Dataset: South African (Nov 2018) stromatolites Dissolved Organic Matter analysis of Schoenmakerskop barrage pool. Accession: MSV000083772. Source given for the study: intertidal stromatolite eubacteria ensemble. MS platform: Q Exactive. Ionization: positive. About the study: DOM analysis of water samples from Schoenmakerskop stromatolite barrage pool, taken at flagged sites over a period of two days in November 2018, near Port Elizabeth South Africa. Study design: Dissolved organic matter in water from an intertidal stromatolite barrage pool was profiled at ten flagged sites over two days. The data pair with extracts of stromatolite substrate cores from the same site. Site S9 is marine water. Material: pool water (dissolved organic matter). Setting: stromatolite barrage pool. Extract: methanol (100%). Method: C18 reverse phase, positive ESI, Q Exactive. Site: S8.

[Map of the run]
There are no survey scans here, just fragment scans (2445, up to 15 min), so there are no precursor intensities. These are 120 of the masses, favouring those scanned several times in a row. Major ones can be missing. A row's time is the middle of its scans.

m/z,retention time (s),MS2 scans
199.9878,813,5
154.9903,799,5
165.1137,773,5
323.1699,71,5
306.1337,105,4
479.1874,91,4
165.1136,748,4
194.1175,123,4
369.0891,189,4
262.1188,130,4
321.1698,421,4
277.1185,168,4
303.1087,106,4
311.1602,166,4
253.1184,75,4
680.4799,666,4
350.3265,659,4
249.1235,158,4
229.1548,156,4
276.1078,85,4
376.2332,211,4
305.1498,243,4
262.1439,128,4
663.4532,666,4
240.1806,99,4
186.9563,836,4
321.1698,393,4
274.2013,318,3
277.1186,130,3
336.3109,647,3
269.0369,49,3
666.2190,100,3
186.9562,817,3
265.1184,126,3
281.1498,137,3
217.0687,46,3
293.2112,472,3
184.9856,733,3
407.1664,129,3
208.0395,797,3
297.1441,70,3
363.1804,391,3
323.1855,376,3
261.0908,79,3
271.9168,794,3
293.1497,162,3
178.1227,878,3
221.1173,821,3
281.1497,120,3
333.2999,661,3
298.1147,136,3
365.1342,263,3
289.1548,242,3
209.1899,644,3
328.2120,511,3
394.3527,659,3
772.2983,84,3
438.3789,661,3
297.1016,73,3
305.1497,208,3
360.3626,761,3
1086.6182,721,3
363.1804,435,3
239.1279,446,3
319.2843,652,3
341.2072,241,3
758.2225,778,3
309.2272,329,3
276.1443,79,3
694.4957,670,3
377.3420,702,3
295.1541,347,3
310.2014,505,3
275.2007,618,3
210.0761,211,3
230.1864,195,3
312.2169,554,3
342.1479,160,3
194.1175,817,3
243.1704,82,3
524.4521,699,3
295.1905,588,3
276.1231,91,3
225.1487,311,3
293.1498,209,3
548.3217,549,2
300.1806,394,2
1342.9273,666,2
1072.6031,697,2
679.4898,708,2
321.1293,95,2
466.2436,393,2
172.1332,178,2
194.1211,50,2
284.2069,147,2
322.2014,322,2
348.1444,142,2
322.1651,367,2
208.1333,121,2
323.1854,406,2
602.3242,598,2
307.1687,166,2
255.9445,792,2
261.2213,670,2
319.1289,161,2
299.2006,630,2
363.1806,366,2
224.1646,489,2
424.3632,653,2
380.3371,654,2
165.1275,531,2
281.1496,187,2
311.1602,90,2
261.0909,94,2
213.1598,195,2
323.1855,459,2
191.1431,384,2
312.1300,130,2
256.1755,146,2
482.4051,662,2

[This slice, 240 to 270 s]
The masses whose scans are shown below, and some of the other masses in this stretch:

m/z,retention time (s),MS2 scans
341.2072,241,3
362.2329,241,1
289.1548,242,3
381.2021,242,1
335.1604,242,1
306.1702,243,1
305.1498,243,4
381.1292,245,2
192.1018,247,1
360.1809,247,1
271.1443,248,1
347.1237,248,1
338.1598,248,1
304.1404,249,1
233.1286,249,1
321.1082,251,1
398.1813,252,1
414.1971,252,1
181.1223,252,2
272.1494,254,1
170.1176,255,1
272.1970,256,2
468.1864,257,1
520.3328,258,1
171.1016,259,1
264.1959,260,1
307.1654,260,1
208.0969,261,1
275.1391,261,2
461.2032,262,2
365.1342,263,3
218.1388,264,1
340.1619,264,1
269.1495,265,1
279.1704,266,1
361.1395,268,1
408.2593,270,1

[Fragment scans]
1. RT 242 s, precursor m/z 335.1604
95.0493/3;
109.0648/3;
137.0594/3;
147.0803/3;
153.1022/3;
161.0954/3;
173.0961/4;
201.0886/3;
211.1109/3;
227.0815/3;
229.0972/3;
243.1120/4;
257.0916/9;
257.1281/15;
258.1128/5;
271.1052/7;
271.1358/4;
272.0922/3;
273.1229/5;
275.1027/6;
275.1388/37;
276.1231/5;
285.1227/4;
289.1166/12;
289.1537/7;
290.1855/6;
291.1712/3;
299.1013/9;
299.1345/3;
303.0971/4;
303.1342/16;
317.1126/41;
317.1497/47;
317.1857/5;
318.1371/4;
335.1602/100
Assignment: Composition C17H23N2O5+; not identified further.
Peaks: 335.1602 C17H23N2O5+ precursor; 317.1497 C17H21N2O4+; 303.1342 C16H19N2O4+; 291.1712 C16H23N2O3+; 289.1537 C16H21N2O3+; 285.1227 C16H17N2O3+; 276.1231 C15H18NO4+; 275.1388 C15H19N2O3+; 275.1027 C14H15N2O4+; 273.1229 C15H17N2O3+; 272.0922 C15H14NO4+; 258.1128 C15H16NO3+; 257.1281 C15H17N2O2+; 257.0916 C14H13N2O3+; 243.1120 C14H15N2O2+; 229.0972 C13H13N2O2+; 211.1109 C15H15O+; 173.0961 C12H13O+; 161.0954 C11H13O+; 153.1022 C8H13N2O+; 147.0803 C10H11O+; 137.0594 C8H9O2+; 109.0648 C7H9O+; 95.0493 C6H7O+

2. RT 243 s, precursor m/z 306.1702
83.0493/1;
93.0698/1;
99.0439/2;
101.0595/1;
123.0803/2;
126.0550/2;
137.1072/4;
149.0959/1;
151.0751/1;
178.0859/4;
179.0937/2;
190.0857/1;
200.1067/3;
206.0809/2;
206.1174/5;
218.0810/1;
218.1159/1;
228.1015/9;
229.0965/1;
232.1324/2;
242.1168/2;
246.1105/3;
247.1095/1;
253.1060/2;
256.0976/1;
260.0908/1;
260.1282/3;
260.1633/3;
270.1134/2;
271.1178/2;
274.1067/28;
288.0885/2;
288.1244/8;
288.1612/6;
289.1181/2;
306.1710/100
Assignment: Probably not a sample metabolite as such: calcium adduct ion, CaC11H28N3O4+.

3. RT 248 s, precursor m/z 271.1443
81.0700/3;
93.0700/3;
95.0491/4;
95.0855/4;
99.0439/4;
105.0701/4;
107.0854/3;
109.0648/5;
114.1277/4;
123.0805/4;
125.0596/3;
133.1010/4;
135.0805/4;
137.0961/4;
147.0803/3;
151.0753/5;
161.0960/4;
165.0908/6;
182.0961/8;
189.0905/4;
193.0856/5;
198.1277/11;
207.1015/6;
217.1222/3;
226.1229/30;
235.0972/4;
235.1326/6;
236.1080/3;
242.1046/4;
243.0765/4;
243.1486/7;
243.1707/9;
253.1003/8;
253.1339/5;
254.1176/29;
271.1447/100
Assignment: Ion formula probably C16H19N2O2+.
Peaks: 271.1447 C16H19N2O2+ precursor; 254.1176 C16H16NO2+; 253.1339 C16H17N2O+; 243.1486 C15H19N2O+; 242.1046 C14H14N2O2+•; 226.1229 C15H16NO+; 217.1222 C14H17O2+; 198.1277 C14H16N+; 189.0905 C12H13O2+; 182.0961 C13H12N+; 165.0908 C10H13O2+; 161.0960 C11H13O+; 151.0753 C9H11O2+; 147.0803 C10H11O+; 137.0961 C9H13O+; 135.0805 C9H11O+; 125.0596 C7H9O2+; 123.0805 C8H11O+; 109.0648 C7H9O+; 107.0854 C8H11+; 105.0701 C8H9+; 99.0439 C5H7O2+; 95.0855 C7H11+; 95.0491 C6H7O+; 93.0700 C7H9+; 81.0700 C6H9+

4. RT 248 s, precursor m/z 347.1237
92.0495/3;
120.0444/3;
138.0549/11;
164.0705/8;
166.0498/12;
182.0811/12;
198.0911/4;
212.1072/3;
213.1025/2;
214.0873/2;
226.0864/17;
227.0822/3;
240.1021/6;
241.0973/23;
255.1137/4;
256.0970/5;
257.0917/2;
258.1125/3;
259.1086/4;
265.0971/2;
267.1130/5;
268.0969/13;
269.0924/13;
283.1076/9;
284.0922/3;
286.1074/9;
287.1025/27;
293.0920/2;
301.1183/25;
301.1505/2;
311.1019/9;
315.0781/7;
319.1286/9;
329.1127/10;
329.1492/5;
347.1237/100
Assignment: C17H19N2O6+; most likely C17H18N2O6 as [M+H]+. No structure assigned.
Peaks: 347.1237 C17H19N2O6+ precursor; 329.1127 C17H17N2O5+; 319.1286 C16H19N2O5+; 311.1019 C17H15N2O4+; 301.1183 C16H17N2O4+; 293.0920 C17H13N2O3+; 287.1025 C15H15N2O4+; 286.1074 C16H16NO4+; 284.0922 C16H14NO4+; 283.1076 C16H15N2O3+; 269.0924 C15H13N2O3+; 268.0969 C16H14NO3+; 267.1130 C16H15N2O2+; 265.0971 C16H13N2O2+; 259.1086 C14H15N2O3+; 258.1125 C15H16NO3+; 257.0917 C14H13N2O3+; 256.0970 C15H14NO3+; 241.0973 C14H13N2O2+; 240.1021 C15H14NO2+; 227.0822 C13H11N2O2+; 226.0864 C14H12NO2+; 213.1025 C13H13N2O+; 212.1072 C14H14NO+; 198.0911 C13H12NO+; 182.0811 C9H12NO3+; 166.0498 C8H8NO3+; 164.0705 C9H10NO2+; 138.0549 C7H8NO2+; 120.0444 C7H6NO+; 92.0495 C6H6N+

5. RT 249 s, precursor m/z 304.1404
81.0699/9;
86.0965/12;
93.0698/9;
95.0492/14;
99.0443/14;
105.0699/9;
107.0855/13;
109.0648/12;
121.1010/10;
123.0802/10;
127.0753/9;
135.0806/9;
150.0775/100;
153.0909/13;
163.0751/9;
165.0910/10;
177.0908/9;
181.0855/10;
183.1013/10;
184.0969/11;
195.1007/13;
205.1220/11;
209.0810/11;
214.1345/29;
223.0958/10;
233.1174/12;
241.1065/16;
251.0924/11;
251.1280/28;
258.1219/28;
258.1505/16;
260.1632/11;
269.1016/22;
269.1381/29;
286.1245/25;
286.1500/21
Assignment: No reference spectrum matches. Formula candidates: C14H18N5O3+, score 0.14. Low-mass fragments fit 150.0775 C6H8N5+, 135.0806 C9H11O+, 127.0753 C7H11O2+, 123.0802 C8H11O+, 109.0648 C7H9O+, 107.0855 C8H11+, 105.0699 C8H9+, 99.0443 C5H7O2+, 95.0492 C6H7O+, 93.0698 C7H9+, 86.0965 C5H12N+, 81.0699 C6H9+.

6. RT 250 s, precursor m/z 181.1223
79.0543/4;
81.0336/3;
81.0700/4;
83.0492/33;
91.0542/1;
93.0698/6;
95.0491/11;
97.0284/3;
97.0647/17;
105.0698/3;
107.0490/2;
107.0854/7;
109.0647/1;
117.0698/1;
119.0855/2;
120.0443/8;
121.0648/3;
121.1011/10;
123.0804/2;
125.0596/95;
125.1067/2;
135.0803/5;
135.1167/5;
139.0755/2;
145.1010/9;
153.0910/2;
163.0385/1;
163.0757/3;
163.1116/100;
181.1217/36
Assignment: C11H17O2+; most likely C11H16O2 as [M+H]+. No structure assigned.
Possible structures for C11H16O2 [M+H]+ (probability): 3-methyl-1-(7-oxabicyclo[2.2.1]heptan-2-yl)but-2-en-1-one, CC(C)=CC(=O)C1CC2CCC1O2 (10%); 2,2-dimethyl-5,6,7,8-tetrahydro-3H-chromen-4-one, CC1(C)CC(=O)C2=C(CCCC2)O1 (6%); CC(C)=CC(=O)CC1CCCC1=O (in silico) (3%); not listed (81%)
Peaks: 181.1217 C11H17O2+ precursor; 163.1116 C11H15O+; 145.1010 C11H13+; 135.1167 C10H15+; 135.0803 C9H11O+; 125.0596 C7H9O2+; 107.0854 C8H11+; 97.0647 C6H9O+; 95.0491 C6H7O+; 93.0698 C7H9+; 83.0492 C5H7O+; 79.0543 C6H7+

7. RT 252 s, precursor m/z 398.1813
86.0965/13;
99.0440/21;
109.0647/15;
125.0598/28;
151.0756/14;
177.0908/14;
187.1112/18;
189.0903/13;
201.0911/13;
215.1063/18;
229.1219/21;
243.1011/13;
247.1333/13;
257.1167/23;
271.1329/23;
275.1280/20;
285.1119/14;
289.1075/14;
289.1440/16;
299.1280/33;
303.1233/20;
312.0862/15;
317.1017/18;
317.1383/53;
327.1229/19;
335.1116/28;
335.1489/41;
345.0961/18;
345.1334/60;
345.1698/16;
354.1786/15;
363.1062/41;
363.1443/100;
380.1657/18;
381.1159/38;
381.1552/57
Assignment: C19H28NO8+; most likely C19H24O8 as [M+NH4]+. No structure assigned.
Peaks: 381.1552 C19H25O8+; 363.1443 C19H23O7+; 345.1334 C19H21O6+; 335.1489 C18H23O6+; 335.1116 C17H19O7+; 327.1229 C19H19O5+; 317.1383 C18H21O5+; 317.1017 C17H17O6+; 303.1233 C17H19O5+; 299.1280 C18H19O4+; 289.1440 C17H21O4+; 289.1075 C16H17O5+; 285.1119 C17H17O4+; 275.1280 C16H19O4+; 271.1329 C17H19O3+; 257.1167 C16H17O3+; 247.1333 C15H19O3+; 229.1219 C15H17O2+; 215.1063 C14H15O2+; 201.0911 C13H13O2+; 189.0903 C12H13O2+; 187.1112 C13H15O+; 177.0908 C11H13O2+; 151.0756 C9H11O2+; 125.0598 C7H9O2+; 109.0647 C7H9O+; 99.0440 C5H7O2+

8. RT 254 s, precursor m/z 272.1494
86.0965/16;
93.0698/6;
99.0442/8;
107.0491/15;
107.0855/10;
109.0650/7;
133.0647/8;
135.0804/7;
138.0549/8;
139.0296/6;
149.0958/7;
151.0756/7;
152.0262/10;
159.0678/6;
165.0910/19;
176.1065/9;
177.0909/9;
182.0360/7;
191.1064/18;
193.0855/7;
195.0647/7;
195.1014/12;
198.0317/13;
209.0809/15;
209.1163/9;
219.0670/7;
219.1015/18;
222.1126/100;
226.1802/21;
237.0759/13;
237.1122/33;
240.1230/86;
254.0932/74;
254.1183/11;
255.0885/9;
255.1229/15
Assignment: Composition C13H22NO5+; not identified further.
Peaks: 255.1229 C13H19O5+; 240.1230 C12H18NO4+; 237.1122 C13H17O4+; 222.1126 C12H16NO3+; 219.1015 C13H15O3+; 209.1163 C12H17O3+; 209.0809 C11H13O4+; 195.1014 C11H15O3+; 195.0647 C10H11O4+; 193.0855 C11H13O3+; 191.1064 C12H15O2+; 177.0909 C11H13O2+; 176.1065 C11H14NO+; 165.0910 C10H13O2+; 151.0756 C9H11O2+; 149.0958 C10H13O+; 138.0549 C7H8NO2+; 135.0804 C9H11O+; 133.0647 C9H9O+; 109.0650 C7H9O+; 107.0855 C8H11+; 107.0491 C7H7O+; 99.0442 C5H7O2+; 93.0698 C7H9+; 86.0965 C5H12N+

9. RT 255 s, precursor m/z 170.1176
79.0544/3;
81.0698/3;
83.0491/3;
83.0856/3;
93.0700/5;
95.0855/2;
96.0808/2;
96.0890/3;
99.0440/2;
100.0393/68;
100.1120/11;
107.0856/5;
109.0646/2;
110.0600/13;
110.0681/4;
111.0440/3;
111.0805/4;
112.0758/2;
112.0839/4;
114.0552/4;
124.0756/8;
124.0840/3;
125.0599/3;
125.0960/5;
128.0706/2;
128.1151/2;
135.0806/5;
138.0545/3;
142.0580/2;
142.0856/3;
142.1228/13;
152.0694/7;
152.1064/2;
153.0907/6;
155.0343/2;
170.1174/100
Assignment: Composition C9H16NO2+; not identified further.
Peaks: 170.1174 C9H16NO2+ precursor; 153.0907 C9H13O2+; 142.1228 C8H16NO+; 142.0856 C7H12NO2+; 135.0806 C9H11O+; 125.0960 C8H13O+; 125.0599 C7H9O2+; 124.0756 C7H10NO+; 114.0552 C5H8NO2+; 111.0805 C7H11O+; 110.0600 C6H8NO+; 107.0856 C8H11+; 100.1120 C6H14N+; 100.0393 C4H6NO2+; 93.0700 C7H9+; 83.0856 C6H11+; 83.0491 C5H7O+; 81.0698 C6H9+

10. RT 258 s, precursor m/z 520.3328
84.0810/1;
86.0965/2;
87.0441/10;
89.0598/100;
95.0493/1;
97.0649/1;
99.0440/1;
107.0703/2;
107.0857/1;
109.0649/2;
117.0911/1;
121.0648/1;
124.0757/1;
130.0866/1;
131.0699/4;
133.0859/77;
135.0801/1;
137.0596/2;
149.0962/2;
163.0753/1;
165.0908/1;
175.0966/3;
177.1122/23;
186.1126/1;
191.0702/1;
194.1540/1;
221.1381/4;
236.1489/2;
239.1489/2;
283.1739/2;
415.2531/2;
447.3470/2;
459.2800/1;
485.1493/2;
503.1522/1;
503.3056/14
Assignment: Tentative: undecaethylene glycol (C22H46O12, [M+NH4]+), OCCOCCOCCOCCOCCOCCOCCOCCOCCOCCOCCO, or a close isomer.
Peaks: 503.3056 C22H47O12+; 221.1381 C10H21O5+; 177.1122 C8H17O4+; 175.0966 C8H15O4+; 131.0699 C6H11O3+; 89.0598 C4H9O2+; 87.0441 C4H7O2+

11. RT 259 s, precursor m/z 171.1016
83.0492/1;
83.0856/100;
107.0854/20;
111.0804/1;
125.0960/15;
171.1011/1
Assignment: Composition C9H15O3+; not identified further. Class: Lactones.
Peaks: 171.1011 C9H15O3+ precursor; 125.0960 C8H13O+; 107.0854 C8H11+; 83.0856 C6H11+

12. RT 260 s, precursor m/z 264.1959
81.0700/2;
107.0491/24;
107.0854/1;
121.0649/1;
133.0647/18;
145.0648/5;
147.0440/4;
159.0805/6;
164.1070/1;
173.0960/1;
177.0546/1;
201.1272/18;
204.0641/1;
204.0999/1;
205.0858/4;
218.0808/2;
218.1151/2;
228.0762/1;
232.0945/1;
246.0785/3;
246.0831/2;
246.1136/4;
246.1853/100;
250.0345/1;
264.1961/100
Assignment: Tentative: Desvenlafaxine (C16H25NO2, [M+H]+), Oc1ccc(C(CN(C)C)C2(O)CCCCC2)cc1, or a close isomer.
Peaks: 264.1961 C16H26NO2+ precursor; 246.1853 C16H24NO+; 201.1272 C14H17O+; 164.1070 C10H14NO+; 145.0648 C10H9O+; 133.0647 C9H9O+; 121.0649 C8H9O+

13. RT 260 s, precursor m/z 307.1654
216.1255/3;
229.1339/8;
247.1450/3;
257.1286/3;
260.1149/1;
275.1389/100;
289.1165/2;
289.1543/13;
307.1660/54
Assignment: C16H23N2O4+; most likely C16H22N2O4 as [M+H]+. No structure assigned.
Peaks: 307.1660 C16H23N2O4+ precursor; 289.1543 C16H21N2O3+; 275.1389 C15H19N2O3+; 229.1339 C14H17N2O+

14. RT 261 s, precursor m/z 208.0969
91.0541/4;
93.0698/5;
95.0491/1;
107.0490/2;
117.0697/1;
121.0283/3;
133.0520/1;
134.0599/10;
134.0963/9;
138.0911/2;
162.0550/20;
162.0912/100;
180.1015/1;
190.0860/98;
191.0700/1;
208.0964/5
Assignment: C11H14NO3+; most likely C11H13NO3 as [M+H]+. No structure assigned.
Peaks: 208.0964 C11H14NO3+ precursor; 190.0860 C11H12NO2+; 162.0912 C10H12NO+; 162.0550 C9H8NO2+; 134.0963 C9H12N+; 134.0599 C8H8NO+; 93.0698 C7H9+; 91.0541 C7H7+

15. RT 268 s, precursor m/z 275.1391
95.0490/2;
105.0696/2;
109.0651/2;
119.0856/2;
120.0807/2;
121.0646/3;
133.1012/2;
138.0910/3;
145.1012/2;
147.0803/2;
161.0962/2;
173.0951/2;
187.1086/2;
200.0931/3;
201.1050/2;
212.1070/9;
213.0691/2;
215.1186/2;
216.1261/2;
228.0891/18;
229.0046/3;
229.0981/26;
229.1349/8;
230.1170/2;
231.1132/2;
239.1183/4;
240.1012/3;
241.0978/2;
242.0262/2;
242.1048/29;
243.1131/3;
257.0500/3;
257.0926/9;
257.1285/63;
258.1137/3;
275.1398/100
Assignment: C15H19N2O3+; most likely C15H18N2O3 as [M+H]+. No structure assigned.
Peaks: 275.1398 C15H19N2O3+ precursor; 257.1285 C15H17N2O2+; 243.1131 C14H15N2O2+; 242.1048 C14H14N2O2+•; 240.1012 C15H14NO2+; 239.1183 C15H15N2O+; 228.0891 C13H12N2O2+•; 212.1070 C14H14NO+; 138.0910 C8H12NO+; 121.0646 C8H9O+

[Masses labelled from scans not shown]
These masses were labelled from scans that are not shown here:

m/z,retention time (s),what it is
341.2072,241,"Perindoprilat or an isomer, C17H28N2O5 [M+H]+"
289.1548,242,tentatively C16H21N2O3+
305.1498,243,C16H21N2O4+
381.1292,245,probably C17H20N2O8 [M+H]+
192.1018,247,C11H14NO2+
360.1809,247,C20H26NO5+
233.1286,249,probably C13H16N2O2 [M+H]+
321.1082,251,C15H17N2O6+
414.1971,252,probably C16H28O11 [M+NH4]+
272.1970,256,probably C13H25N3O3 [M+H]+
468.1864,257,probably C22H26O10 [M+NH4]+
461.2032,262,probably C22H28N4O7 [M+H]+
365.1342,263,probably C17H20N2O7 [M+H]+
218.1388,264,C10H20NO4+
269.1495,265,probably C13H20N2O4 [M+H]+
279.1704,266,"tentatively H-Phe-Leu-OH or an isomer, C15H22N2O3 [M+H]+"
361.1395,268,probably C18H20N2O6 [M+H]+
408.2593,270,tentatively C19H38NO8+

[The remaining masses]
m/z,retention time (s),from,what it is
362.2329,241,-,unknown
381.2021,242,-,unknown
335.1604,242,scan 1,C17H23N2O5+
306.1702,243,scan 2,probably a calcium adduct ion
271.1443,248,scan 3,tentatively C16H19N2O2+
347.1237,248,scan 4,probably C17H18N2O6 [M+H]+
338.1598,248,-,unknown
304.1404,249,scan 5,unknown
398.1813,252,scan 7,probably C19H24O8 [M+NH4]+
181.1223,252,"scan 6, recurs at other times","probably C11H16O2 [M+H]+ (perhaps background, or a peak's tail)"
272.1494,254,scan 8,C13H22NO5+
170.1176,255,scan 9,C9H16NO2+
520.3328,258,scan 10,"tentatively undecaethylene glycol or an isomer, C22H46O12 [M+NH4]+, usually a lab contaminant"
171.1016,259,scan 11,C9H15O3+
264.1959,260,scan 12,"tentatively Desvenlafaxine or an isomer, C16H25NO2 [M+H]+"
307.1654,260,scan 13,probably C16H22N2O4 [M+H]+
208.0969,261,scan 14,probably C11H13NO3 [M+H]+
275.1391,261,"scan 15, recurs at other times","probably C15H18N2O3 [M+H]+ (perhaps background, or a peak's tail)"
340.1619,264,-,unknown